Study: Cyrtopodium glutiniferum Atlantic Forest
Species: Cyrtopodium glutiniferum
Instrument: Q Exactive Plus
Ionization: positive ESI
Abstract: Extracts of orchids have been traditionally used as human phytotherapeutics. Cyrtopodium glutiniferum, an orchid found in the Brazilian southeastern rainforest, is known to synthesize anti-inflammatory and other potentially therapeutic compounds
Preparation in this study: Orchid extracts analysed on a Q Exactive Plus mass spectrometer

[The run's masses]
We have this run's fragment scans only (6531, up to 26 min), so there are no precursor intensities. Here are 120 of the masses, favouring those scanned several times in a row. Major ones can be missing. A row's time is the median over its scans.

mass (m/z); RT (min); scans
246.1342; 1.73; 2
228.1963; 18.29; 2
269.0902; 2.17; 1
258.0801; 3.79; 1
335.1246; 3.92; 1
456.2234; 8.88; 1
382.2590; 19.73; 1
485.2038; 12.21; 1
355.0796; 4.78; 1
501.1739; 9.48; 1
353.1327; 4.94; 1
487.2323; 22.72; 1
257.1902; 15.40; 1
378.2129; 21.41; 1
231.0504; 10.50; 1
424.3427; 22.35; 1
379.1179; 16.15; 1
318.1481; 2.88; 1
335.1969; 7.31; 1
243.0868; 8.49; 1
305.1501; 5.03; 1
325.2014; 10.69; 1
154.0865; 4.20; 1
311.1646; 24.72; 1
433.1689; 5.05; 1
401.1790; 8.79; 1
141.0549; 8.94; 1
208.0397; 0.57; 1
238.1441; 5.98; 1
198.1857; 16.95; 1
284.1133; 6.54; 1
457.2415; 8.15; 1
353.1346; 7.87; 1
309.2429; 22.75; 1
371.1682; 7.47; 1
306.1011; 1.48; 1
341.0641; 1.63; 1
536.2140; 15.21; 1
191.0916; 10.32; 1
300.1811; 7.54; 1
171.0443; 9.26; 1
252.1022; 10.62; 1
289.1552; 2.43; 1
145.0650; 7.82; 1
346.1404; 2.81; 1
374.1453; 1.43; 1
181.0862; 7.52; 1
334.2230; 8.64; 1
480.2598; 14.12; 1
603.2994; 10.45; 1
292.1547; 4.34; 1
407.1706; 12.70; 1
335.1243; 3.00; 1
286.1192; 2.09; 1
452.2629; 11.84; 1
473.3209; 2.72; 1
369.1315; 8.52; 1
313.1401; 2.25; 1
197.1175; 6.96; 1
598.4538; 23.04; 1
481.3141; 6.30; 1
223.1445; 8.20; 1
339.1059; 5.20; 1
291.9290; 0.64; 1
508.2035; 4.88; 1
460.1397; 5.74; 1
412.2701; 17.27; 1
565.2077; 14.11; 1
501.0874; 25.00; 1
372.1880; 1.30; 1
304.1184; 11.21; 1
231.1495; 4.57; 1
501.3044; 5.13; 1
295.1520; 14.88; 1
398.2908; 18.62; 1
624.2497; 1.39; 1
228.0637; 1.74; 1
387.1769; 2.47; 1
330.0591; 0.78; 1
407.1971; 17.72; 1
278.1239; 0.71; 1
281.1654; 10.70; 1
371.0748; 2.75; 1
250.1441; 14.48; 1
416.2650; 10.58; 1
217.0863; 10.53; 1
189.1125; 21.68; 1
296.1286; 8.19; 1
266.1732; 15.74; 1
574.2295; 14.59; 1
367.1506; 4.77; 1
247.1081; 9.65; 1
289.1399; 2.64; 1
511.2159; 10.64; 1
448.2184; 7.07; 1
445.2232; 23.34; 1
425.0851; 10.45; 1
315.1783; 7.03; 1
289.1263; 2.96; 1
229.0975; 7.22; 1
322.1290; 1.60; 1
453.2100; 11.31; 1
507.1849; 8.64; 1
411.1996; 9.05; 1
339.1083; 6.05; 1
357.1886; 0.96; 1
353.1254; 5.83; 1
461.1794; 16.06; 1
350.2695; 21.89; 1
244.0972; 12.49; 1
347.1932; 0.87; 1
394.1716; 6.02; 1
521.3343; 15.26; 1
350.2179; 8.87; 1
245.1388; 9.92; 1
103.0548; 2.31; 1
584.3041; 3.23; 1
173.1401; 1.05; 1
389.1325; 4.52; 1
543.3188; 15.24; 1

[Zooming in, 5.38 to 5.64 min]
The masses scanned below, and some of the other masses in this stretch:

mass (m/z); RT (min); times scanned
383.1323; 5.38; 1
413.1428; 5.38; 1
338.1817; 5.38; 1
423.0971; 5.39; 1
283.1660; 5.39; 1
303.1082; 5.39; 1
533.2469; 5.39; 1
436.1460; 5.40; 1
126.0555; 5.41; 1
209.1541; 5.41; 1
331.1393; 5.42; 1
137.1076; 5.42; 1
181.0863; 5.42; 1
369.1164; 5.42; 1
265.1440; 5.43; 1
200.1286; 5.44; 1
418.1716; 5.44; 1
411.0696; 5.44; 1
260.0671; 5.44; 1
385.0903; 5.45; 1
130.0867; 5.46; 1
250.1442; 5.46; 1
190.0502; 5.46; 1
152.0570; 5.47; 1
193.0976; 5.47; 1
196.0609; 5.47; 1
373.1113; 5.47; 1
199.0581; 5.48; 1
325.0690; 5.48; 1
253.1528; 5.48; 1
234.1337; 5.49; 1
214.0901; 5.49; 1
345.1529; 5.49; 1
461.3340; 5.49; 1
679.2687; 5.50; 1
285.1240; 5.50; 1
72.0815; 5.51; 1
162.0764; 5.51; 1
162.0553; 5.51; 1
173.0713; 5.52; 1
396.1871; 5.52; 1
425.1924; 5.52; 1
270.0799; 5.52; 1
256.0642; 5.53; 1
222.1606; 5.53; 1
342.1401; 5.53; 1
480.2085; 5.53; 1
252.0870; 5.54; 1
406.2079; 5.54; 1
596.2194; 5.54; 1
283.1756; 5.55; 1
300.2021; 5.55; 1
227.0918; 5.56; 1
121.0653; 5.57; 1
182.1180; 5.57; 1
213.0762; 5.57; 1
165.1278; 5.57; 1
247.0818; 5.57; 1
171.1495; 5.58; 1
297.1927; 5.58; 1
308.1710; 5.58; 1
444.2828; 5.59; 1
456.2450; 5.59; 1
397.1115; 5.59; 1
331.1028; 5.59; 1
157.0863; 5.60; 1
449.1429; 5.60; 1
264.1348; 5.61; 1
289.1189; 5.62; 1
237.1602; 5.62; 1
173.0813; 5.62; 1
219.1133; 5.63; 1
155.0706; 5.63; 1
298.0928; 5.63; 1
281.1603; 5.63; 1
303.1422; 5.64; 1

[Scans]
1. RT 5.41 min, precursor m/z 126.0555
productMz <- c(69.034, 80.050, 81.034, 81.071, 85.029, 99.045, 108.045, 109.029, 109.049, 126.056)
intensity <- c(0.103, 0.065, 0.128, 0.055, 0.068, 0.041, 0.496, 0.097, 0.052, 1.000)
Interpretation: Ion C6H8NO2+, likely [M+H]+ of C6H7NO2; structure open.
Ranked candidates for C6H7NO2 [M+H]+: 4-iminocyclohexa-1,5-diene-1,3-diol, N=C1C=CC(O)=CC1O, p=0.12; 4-Aminocatechol, Nc1ccc(O)c(O)c1, p=0.11; 2-aminobenzene-1,3-diol, Nc1c(O)cccc1O, p=0.07; 3-aminobenzene-1,2-diol, Nc1cccc(O)c1O, p=0.05; aminohydroquinone, Nc1cc(O)ccc1O, p=0.04; other, p=0.61
Peaks: 69.034 C4H5O+ (C2H3NO lost); 80.050 C5H6N+ (CH2O2 lost); 81.034 C5H5O+ (CH3NO lost); 85.029 C4H5O2+ (C2H3N lost); 99.045 C5H7O2+ (HCN lost); 108.045 C6H6NO+ (H2O lost); 109.029 C6H5O2+ (NH3 lost); 126.056 C6H8NO2+ (precursor)

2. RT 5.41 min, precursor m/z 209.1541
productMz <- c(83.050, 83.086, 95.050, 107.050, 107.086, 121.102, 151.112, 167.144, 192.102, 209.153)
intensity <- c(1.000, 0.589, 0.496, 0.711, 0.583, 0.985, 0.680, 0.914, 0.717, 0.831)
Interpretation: Composition C13H21O2+; not identified further.
Peaks: 83.050 C5H7O+; 83.086 C6H11+; 95.050 C6H7O+; 107.050 C7H7O+; 107.086 C8H11+; 121.102 C9H13+ (C4H8O2 lost); 151.112 C10H15O+ (C3H6O lost); 167.144 C11H19O+ (C2H2O lost); 209.153 C13H21O2+ (precursor)

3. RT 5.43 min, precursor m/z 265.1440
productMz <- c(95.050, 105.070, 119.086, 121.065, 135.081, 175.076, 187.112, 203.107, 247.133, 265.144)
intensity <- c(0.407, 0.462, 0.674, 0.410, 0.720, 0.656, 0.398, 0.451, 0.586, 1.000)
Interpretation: Composition C15H21O4+; not identified further.
Peaks: 95.050 C6H7O+; 105.070 C8H9+; 119.086 C9H11+; 121.065 C8H9O+; 135.081 C9H11O+; 175.076 C11H11O2+ (C4H10O2 lost); 187.112 C13H15O+ (C2H6O3 lost); 203.107 C13H15O2+ (C2H6O2 lost); 247.133 C15H19O3+ (H2O lost); 265.144 C15H21O4+ (precursor)

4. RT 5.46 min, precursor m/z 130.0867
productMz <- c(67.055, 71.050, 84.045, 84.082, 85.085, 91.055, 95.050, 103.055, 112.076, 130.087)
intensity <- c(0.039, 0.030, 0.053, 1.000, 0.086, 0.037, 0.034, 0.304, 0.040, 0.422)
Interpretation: Ion C6H12NO2+, likely [M+H]+ of C6H11NO2; structure open.
Peaks: 84.045 C4H6NO+ (C2H6O lost); 84.082 C5H10N+ (CH2O2 lost); 112.076 C6H10NO+ (H2O lost); 130.087 C6H12NO2+ (precursor)

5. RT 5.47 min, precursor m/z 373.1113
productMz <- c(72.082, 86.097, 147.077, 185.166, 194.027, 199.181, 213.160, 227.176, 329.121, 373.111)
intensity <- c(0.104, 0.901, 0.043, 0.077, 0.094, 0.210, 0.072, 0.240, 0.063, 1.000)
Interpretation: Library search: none. Formula: undetermined. Fragments with one fitting formula: 86.097 C5H12N+, 72.082 C4H10N+. Possible markers: 86.097 (leucine or isoleucine immonium).

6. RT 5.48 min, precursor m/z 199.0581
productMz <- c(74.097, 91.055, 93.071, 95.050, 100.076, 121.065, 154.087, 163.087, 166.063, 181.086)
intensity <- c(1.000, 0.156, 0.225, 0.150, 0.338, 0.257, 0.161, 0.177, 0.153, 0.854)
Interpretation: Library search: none. Formula: undetermined.

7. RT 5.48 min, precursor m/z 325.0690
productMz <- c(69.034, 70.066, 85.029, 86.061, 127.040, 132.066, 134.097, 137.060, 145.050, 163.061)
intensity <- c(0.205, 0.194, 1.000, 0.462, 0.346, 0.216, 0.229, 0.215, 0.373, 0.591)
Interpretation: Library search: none. Formula: undetermined. Fragments with one fitting formula: 134.097 C9H12N+, 132.066 C5H10NO3+, 127.040 C6H7O3+, 86.061 C4H8NO+, 85.029 C4H5O2+, 70.066 C4H8N+, 69.034 C4H5O+. Possible markers: 70.066 (proline immonium).

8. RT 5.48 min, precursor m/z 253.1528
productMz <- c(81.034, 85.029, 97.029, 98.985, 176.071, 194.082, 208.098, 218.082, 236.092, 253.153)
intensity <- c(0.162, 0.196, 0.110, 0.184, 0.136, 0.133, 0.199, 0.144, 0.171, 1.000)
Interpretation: Tentative composition C11H22N2NaO3+. This spectrum alone may not be enough to confirm it.
Peaks: 81.034 C5H5O+; 85.029 C4H5O2+; 97.029 C5H5O2+; 253.153 C11H22N2NaO3+ (precursor)

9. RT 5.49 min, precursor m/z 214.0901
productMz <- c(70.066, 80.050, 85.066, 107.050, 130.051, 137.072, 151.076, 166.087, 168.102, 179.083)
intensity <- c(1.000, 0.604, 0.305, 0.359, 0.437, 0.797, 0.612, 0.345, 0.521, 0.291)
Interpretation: Tentative composition C10H16NO2S+.
Peaks: 70.066 C4H8N+; 80.050 C5H6N+; 85.066 C5H9O+; 107.050 C7H7O+; 151.076 C9H11O2+ (CH5NS lost); 166.087 C9H12NO2+ (CH4S lost); 168.102 C9H14NO2+ (CH2S lost)

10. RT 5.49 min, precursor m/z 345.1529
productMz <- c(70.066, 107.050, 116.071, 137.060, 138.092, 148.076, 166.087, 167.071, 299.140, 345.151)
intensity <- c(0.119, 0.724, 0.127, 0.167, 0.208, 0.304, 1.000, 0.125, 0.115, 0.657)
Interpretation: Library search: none. Formula: undetermined. Fragments with one fitting formula: 148.076 C9H10NO+, 138.092 C8H12NO+, 116.071 C5H10NO2+, 107.050 C7H7O+, 70.066 C4H8N+.

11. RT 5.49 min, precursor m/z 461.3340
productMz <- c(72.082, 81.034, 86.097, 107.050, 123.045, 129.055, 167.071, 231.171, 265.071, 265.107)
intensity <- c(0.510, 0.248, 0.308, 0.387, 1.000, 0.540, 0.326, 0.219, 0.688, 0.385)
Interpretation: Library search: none. Formula: undetermined. Fragments with one fitting formula: 129.055 C6H9O3+, 123.045 C7H7O2+, 107.050 C7H7O+, 86.097 C5H12N+, 81.034 C5H5O+, 72.082 C4H10N+. Possible markers: 86.097 (leucine or isoleucine immonium).

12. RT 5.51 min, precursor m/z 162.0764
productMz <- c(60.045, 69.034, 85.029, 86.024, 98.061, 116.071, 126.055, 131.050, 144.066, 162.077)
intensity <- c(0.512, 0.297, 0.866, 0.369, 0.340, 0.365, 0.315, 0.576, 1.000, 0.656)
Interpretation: Composition C6H12NO4+; not identified further.
Ranked candidates: 2-amino-3,4,5,6-tetrahydroxyhexanal, NC(C=O)C(O)C(O)C(O)CO as [M+H-H2O]+, p=0.11; Glucosamine, NC1C(O)OC(CO)C(O)C1O as [M+H-H2O]+, p=0.05; 3-amino-2,3-dideoxy-scyllo-inosose, NC1CC(=O)C(O)C(O)C1O as [M+H]+, p=0.03; other, p=0.81
Peaks: 60.045 C2H6NO+; 69.034 C4H5O+ (C2H7NO3 lost); 85.029 C4H5O2+ (C2H7NO2 lost); 86.024 C3H4NO2+ (C3H8O2 lost); 98.061 C5H8NO+ (CH2O2 + H2O lost); 116.071 C5H10NO2+ (CH2O2 lost); 126.055 C6H8NO2+ (2 H2O lost); 144.066 C6H10NO3+ (H2O lost); 162.077 C6H12NO4+ (precursor)

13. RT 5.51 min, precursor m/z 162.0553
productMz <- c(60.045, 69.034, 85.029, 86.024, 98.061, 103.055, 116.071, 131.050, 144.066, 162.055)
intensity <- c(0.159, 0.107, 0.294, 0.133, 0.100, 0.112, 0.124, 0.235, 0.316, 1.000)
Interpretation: Tentative composition C9H8NO2+.

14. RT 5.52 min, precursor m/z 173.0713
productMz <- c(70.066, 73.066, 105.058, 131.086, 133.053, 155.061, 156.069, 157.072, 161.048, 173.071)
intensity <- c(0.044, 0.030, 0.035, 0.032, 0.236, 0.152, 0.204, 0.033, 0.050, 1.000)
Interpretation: Ion C10H9N2O+, likely [M+H]+ of C10H8N2O; structure open.
Ranked candidates for C10H8N2O [M+H]+: 4-quinolylaldoxime, ON=Cc1ccnc2ccccc12, p=0.10; other, p=0.90
Peaks: 105.058 C7H7N+•; 133.053 C8H7NO+•; 155.061 C10H7N2+ (H2O lost); 156.069 C10H8N2+•; 173.071 C10H9N2O+ (precursor)

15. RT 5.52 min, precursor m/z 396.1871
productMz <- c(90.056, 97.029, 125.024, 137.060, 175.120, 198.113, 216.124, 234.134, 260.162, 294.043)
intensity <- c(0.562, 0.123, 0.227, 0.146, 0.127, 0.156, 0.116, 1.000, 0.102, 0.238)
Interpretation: Ion C16H30NO10+, likely [M+H]+ of C16H29NO10; structure open. Class: Fatty Acyls.
Peaks: 90.056 C3H8NO2+; 97.029 C5H5O2+; 125.024 C6H5O3+; 137.060 C8H9O2+; 198.113 C10H16NO3+; 216.124 C10H18NO4+; 234.134 C10H20NO5+

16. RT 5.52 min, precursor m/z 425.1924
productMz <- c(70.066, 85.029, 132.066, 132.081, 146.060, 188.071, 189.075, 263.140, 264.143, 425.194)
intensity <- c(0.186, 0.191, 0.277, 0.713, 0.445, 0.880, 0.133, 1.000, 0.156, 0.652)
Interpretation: Ion C20H29N2O8+, likely [M+H]+ of C20H28N2O8; structure open.
Ranked candidates for C20H28N2O8 [M+H]+: CC(CNC(Cc1c[nH]c2ccccc12)C(=O)O)OC1OC(CO)C(O)C(O)C1O (in silico), p=0.08; CC(COC1OC(CO)C(O)C(O)C1O)NC(Cc1c[nH]c2ccccc12)C(=O)O (in silico), p=0.05; other, p=0.87
Peaks: 70.066 C4H8N+; 85.029 C4H5O2+; 132.066 C5H10NO3+; 132.081 C9H10N+; 146.060 C9H8NO+; 188.071 C11H10NO2+; 263.140 C14H19N2O3+; 425.194 C20H29N2O8+ (precursor)

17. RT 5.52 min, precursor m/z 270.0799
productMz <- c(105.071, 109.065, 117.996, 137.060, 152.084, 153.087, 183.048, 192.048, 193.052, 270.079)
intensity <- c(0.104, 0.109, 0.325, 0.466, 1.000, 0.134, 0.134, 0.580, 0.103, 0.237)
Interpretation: Ion C12H16NO4S+, likely [M+H]+ of C12H15NO4S; structure open.
Peaks: 105.071 C8H9+; 109.065 C7H9O+; 117.996 C3H4NO2S+; 137.060 C8H9O2+; 152.084 C9H12O2+•; 183.048 C9H11O2S+ (C3H5NO2 lost); 192.048 C10H10NOS+ (C2H6O3 lost); 270.079 C12H16NO4S+ (precursor)

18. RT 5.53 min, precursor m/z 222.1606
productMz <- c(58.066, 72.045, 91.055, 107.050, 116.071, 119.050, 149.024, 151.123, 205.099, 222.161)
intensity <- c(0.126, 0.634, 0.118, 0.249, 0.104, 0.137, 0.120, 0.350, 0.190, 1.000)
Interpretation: Tentative composition C12H20N3O+.
Peaks: 58.066 C3H8N+; 72.045 C3H6NO+; 91.055 C7H7+; 107.050 C7H7O+; 119.050 C8H7O+; 151.123 C9H15N2+ (C3H5NO lost); 222.161 C12H20N3O+ (precursor)

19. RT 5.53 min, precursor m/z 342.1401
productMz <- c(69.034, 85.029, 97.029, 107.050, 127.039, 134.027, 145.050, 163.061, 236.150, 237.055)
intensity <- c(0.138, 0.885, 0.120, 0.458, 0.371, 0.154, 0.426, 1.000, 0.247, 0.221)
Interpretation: Composition C12H24NO10+; not identified further.
Peaks: 69.034 C4H5O+; 85.029 C4H5O2+; 97.029 C5H5O2+; 107.050 C7H7O+; 127.039 C6H7O3+; 145.050 C6H9O4+; 163.061 C6H11O5+; 236.150 C10H22NO5+

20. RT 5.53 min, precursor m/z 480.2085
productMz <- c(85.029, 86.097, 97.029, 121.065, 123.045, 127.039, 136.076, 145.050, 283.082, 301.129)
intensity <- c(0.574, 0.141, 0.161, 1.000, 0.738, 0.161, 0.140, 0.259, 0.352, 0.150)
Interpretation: Ion C20H34NO12+, likely [M+NH4]+ of C20H30O12; structure open.
Peaks: 85.029 C4H5O2+; 97.029 C5H5O2+; 121.065 C8H9O+; 123.045 C7H7O2+; 127.039 C6H7O3+; 145.050 C6H9O4+; 301.129 C14H21O7+

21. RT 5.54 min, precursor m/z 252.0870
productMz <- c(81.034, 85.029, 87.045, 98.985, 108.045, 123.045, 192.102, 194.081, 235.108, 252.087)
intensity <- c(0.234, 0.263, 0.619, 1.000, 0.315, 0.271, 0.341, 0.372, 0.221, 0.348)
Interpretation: Composition C12H14NO5+; not identified further.
Peaks: 81.034 C5H5O+; 85.029 C4H5O2+; 87.045 C4H7O2+; 108.045 C6H6NO+; 123.045 C7H7O2+; 252.087 C12H14NO5+ (precursor)

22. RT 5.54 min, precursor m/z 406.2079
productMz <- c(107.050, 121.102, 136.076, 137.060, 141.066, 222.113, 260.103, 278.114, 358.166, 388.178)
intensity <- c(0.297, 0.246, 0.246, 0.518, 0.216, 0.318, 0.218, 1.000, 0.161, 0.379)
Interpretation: Tentative composition C18H32NO9+. A better scan would help confirm this.
Peaks: 107.050 C7H7O+; 121.102 C9H13+; 136.076 C8H10NO+; 137.060 C8H9O2+; 222.113 C12H16NO3+

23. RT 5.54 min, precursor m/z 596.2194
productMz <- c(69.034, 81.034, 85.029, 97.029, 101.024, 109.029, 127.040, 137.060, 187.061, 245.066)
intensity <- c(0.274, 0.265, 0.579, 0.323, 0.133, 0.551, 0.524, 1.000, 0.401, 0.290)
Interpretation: Tentative composition C24H38NO16+.
Peaks: 69.034 C4H5O+; 81.034 C5H5O+; 85.029 C4H5O2+; 97.029 C5H5O2+; 101.024 C4H5O3+; 109.029 C6H5O2+; 127.040 C6H7O3+; 137.060 C8H9O2+; 187.061 C8H11O5+; 245.066 C10H13O7+

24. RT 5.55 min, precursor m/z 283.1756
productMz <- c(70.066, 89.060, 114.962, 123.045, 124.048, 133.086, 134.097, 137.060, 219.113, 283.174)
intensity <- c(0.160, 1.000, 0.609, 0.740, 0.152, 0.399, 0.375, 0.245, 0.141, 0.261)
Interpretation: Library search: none. Formula: undetermined. Fragments with one fitting formula: 134.097 C9H12N+, 133.086 C6H13O3+, 89.060 C4H9O2+, 70.066 C4H8N+. Possible markers: 133.086 (polyethylene glycol unit), 89.060 (polyethylene glycol unit), 70.066 (proline immonium).

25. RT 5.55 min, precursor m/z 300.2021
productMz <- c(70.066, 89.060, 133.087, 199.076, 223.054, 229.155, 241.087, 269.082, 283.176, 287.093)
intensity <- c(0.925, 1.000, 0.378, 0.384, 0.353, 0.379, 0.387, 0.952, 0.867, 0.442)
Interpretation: Tentative composition C12H30NO7+. Another ion of the same compound would help confirm this.
Peaks: 89.060 C4H9O2+; 133.087 C6H13O3+; 283.176 C12H27O7+ (NH3 lost)

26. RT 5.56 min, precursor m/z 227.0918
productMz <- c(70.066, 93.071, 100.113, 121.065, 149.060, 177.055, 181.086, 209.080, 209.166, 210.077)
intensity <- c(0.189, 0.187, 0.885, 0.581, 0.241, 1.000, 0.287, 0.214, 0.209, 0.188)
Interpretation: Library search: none. Formula: undetermined. Precursor loses CH2O2 to 181.086. Fragments with one fitting formula: 121.065 C8H9O+, 93.071 C7H9+.

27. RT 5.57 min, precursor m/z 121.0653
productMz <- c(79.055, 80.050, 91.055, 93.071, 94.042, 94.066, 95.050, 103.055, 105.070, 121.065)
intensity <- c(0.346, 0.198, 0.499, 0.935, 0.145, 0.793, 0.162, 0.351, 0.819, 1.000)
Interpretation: Composition C8H9O+; not identified further.
Peaks: 79.055 C6H7+ (C2H2O lost); 91.055 C7H7+ (CH2O lost); 93.071 C7H9+ (CO lost); 94.042 C6H6O+•; 95.050 C6H7O+ (C2H2 lost); 103.055 C8H7+ (H2O lost); 121.065 C8H9O+ (precursor)

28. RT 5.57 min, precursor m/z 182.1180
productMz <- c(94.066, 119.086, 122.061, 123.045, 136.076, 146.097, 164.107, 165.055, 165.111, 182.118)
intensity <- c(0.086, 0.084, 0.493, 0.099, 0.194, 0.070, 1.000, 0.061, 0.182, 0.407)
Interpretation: Ion C10H16NO2+, likely [M+H]+ of C10H15NO2; structure open.
Peaks: 94.066 C6H8N+ (C4H8O2 lost); 119.086 C9H11+ (CH5NO2 lost); 122.061 C7H8NO+ (C3H8O lost); 123.045 C7H7O2+ (C3H9N lost); 136.076 C8H10NO+ (C2H6O lost); 146.097 C10H12N+ (2 H2O lost); 164.107 C10H14NO+ (H2O lost); 182.118 C10H16NO2+ (precursor)

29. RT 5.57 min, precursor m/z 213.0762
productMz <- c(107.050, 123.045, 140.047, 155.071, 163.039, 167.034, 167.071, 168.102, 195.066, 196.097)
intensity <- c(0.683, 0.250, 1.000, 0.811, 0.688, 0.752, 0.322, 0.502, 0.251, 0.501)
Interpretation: C10H13O5+ fits the precursor's mass; [M+H]+ of C10H12O5. Structure not assigned.
Peaks: 107.050 C7H7O+; 123.045 C7H7O2+ (C3H6O3 lost); 140.047 C7H8O3+•; 155.071 C8H11O3+ (C2H2O2 lost); 163.039 C9H7O3+; 167.034 C8H7O4+ (C2H6O lost); 167.071 C9H11O3+ (CH2O2 lost); 195.066 C10H11O4+ (H2O lost)

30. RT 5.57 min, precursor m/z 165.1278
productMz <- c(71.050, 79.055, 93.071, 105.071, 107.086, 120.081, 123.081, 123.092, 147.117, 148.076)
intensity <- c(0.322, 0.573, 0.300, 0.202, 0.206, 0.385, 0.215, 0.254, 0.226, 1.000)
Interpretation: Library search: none. Formula: undetermined. Precursor loses H2O to 147.117, C3H6 to 123.081. Fragments with one fitting formula: 147.117 C11H15+, 123.092 C7H11N2+, 123.081 C8H11O+, 120.081 C8H10N+, 107.086 C8H11+, 105.071 C8H9+, 93.071 C7H9+, 79.055 C6H7+, 71.050 C4H7O+. Possible markers: 120.081 (phenylalanine immonium).

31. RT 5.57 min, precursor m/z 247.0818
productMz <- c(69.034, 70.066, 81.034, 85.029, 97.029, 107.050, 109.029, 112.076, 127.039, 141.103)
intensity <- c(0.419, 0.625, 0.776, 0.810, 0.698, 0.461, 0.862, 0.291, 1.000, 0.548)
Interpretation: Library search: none. Formula: undetermined. Precursor loses C6H10O5 to 85.029. Fragments with one fitting formula: 127.039 C6H7O3+, 112.076 C6H10NO+, 109.029 C6H5O2+, 107.050 C7H7O+, 97.029 C5H5O2+, 85.029 C4H5O2+, 81.034 C5H5O+, 70.066 C4H8N+, 69.034 C4H5O+. Possible markers: 70.066 (proline immonium).

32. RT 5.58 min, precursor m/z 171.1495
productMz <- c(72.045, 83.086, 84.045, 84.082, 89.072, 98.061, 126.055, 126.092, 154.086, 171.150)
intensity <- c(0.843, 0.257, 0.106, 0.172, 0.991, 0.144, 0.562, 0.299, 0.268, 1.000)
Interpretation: Ion C9H19N2O+, likely [M+H]+ of C9H18N2O; structure open.
Peaks: 72.045 C3H6NO+ (C6H13N lost); 83.086 C6H11+ (C3H8N2O lost); 84.045 C4H6NO+ (C5H13N lost); 84.082 C5H10N+ (C4H9NO lost); 89.072 C3H9N2O+ (C6H10 lost); 98.061 C5H8NO+ (C4H11N lost); 126.092 C7H12NO+ (C2H7N lost); 171.150 C9H19N2O+ (precursor)

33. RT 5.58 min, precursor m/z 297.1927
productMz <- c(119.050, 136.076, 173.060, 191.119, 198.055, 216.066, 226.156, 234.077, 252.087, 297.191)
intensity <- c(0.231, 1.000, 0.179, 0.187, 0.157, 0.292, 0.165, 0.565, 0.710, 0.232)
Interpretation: Tentative composition C14H25N4O3+. A better scan would help confirm this.
Peaks: 119.050 C8H7O+; 136.076 C8H10NO+; 191.119 C11H15N2O+; 226.156 C11H20N3O2+ (C3H5NO lost); 297.191 C14H25N4O3+ (precursor)

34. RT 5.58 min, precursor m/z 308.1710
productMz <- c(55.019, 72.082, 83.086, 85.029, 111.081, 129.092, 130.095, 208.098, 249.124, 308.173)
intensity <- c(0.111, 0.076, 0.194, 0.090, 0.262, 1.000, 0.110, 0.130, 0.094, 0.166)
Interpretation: Ion C13H26NO7+, likely [M+NH4]+ of C13H22O7; structure open.
Peaks: 55.019 C3H3O+; 83.086 C6H11+; 85.029 C4H5O2+; 111.081 C7H11O+; 129.092 C7H13O2+; 208.098 C11H14NO3+; 308.173 C13H26NO7+ (precursor)

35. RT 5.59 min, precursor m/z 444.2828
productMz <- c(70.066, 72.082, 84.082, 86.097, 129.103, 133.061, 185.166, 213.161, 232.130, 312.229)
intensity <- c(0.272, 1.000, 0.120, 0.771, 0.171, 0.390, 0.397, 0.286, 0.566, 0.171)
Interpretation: Ion C20H38N5O6+, likely [M+H]+ of C20H37N5O6; structure open.
Ranked candidates for C20H37N5O6 [M+H]+: CC(C)CC(N)C(=O)NC(C(=O)NC(C(=O)NC(CC(N)=O)C(=O)O)C(C)C)C(C)C (in silico), p=0.11; CC(C)CC(NC(=O)C(N)C(C)C)C(=O)NC(C(=O)NC(CC(N)=O)C(=O)O)C(C)C, p=0.04; other, p=0.85
Peaks: 70.066 C4H8N+; 72.082 C4H10N+; 84.082 C5H10N+; 86.097 C5H12N+; 129.103 C6H13N2O+; 133.061 C4H9N2O3+; 185.166 C10H21N2O+; 213.161 C11H21N2O2+; 232.130 C9H18N3O4+; 312.229 C16H30N3O3+

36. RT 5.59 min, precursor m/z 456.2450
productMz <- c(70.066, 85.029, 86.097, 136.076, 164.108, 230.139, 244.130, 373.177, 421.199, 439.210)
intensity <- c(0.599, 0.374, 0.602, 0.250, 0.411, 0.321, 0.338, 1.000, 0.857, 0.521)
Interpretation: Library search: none. Formula: undetermined. Fragments with one fitting formula: 164.108 C10H14NO+, 136.076 C8H10NO+, 86.097 C5H12N+, 85.029 C4H5O2+. Possible markers: 136.076 (tyrosine immonium), 86.097 (leucine or isoleucine immonium).

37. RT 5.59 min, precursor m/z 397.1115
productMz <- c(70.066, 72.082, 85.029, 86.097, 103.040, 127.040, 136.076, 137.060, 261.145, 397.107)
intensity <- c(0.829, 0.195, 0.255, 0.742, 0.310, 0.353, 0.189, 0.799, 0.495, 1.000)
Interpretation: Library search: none. Formula: undetermined. Fragments with one fitting formula: 127.040 C6H7O3+, 103.040 C4H7O3+, 86.097 C5H12N+, 85.029 C4H5O2+, 72.082 C4H10N+, 70.066 C4H8N+. Possible markers: 86.097 (leucine or isoleucine immonium), 70.066 (proline immonium).

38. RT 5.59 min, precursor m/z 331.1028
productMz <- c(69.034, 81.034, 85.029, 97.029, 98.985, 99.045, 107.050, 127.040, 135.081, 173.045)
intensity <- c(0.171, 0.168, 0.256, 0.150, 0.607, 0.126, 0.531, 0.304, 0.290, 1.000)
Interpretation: Ion C14H19O9+, likely [M+H]+ of C14H18O9; structure open.
Peaks: 69.034 C4H5O+; 81.034 C5H5O+; 85.029 C4H5O2+; 97.029 C5H5O2+; 99.045 C5H7O2+; 107.050 C7H7O+; 127.040 C6H7O3+; 135.081 C9H11O+; 173.045 C7H9O5+

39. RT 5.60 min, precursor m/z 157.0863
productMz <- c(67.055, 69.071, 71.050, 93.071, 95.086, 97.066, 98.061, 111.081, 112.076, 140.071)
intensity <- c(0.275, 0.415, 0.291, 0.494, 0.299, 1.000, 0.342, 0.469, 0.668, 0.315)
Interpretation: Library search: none. Formula: undetermined. Precursor loses CH2O2 to 111.081, C2H4O2 to 97.066, CH2O2 + H2O to 93.071. Fragments with one fitting formula: 112.076 C6H10NO+, 111.081 C7H11O+, 98.061 C5H8NO+, 97.066 C6H9O+, 95.086 C7H11+, 93.071 C7H9+, 71.050 C4H7O+.

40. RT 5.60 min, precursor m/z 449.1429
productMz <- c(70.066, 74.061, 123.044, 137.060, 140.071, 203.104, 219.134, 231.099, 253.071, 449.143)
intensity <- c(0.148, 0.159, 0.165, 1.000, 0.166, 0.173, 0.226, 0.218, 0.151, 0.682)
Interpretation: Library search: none. Formula: undetermined. Fragments with one fitting formula: 140.071 C7H10NO2+, 123.044 C7H7O2+, 74.061 C3H8NO+, 70.066 C4H8N+.

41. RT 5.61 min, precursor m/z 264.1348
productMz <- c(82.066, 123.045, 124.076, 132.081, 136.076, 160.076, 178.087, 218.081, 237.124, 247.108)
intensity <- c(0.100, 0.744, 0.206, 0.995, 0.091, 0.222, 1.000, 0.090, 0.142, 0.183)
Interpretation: Tentative composition C13H18N3O3+.
Peaks: 82.066 C5H8N+; 123.045 C7H7O2+; 124.076 C7H10NO+; 132.081 C9H10N+; 136.076 C8H10NO+; 160.076 C10H10NO+; 178.087 C10H12NO2+ (C3H6N2O lost); 218.081 C12H12NO3+ (CH6N2 lost); 237.124 C12H17N2O3+ (HCN lost); 247.108 C13H15N2O3+ (NH3 lost)

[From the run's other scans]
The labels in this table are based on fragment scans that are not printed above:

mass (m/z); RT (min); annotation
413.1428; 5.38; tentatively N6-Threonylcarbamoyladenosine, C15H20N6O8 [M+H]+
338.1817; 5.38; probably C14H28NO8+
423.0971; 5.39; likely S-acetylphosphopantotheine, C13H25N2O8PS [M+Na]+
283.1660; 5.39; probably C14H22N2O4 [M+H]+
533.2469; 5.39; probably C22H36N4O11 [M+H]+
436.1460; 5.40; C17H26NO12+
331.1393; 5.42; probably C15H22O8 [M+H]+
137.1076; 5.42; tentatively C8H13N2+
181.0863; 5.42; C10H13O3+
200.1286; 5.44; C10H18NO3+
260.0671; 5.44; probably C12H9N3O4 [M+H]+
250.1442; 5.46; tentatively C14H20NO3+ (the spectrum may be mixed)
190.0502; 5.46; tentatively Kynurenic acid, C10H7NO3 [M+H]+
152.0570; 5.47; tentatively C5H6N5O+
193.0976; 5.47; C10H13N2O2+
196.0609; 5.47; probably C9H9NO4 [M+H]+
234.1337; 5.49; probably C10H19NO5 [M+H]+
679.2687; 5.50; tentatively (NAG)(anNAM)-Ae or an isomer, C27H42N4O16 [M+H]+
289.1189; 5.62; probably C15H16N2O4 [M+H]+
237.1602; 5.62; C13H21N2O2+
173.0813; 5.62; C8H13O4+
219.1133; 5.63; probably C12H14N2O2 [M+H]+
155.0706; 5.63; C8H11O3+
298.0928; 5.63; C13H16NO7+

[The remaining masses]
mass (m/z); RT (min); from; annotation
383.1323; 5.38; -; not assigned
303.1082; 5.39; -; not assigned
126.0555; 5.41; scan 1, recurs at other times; probably C6H7NO2 [M+H]+ (perhaps background, or a peak's tail)
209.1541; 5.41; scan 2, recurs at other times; C13H21O2+ (perhaps background, or a peak's tail)
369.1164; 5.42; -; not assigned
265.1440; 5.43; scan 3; C15H21O4+
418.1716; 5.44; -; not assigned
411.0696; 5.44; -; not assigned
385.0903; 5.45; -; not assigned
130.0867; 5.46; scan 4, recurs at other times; probably C6H11NO2 [M+H]+ (perhaps background, or a peak's tail)
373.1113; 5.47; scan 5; not assigned
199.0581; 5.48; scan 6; not assigned
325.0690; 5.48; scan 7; not assigned
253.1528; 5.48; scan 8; tentatively C11H22N2NaO3+
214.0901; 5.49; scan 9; tentatively C10H16NO2S+
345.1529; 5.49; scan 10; not assigned
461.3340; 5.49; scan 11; not assigned
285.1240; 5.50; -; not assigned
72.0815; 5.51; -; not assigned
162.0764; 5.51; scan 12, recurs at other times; C6H12NO4+ (perhaps background, or a peak's tail)
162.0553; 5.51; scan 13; tentatively C9H8NO2+
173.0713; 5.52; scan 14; probably C10H8N2O [M+H]+
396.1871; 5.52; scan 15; probably C16H29NO10 [M+H]+
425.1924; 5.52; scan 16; probably C20H28N2O8 [M+H]+
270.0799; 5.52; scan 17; probably C12H15NO4S [M+H]+
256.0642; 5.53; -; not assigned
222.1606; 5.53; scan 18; tentatively C12H20N3O+
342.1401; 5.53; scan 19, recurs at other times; C12H24NO10+ (perhaps background, or a peak's tail)
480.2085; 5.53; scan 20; probably C20H30O12 [M+NH4]+
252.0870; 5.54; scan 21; C12H14NO5+
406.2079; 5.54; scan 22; tentatively C18H32NO9+
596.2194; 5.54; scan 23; tentatively C24H38NO16+
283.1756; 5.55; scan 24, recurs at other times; not assigned (perhaps background, or a peak's tail)
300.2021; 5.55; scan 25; tentatively C12H30NO7+
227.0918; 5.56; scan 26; not assigned
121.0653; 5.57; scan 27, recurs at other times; C8H9O+ (perhaps background, or a peak's tail)
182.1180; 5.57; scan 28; probably C10H15NO2 [M+H]+
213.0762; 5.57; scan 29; probably C10H12O5 [M+H]+
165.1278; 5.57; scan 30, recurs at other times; not assigned (perhaps background, or a peak's tail)
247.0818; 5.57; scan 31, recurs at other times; not assigned (perhaps background, or a peak's tail)
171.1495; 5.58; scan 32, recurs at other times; probably C9H18N2O [M+H]+ (perhaps background, or a peak's tail)
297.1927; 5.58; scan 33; tentatively C14H25N4O3+
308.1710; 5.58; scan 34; probably C13H22O7 [M+NH4]+
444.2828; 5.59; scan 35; probably C20H37N5O6 [M+H]+
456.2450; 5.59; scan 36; not assigned
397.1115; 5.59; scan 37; not assigned
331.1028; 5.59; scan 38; probably C14H18O9 [M+H]+
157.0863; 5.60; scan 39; not assigned
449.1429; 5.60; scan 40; not assigned
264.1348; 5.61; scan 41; tentatively C13H18N3O3+
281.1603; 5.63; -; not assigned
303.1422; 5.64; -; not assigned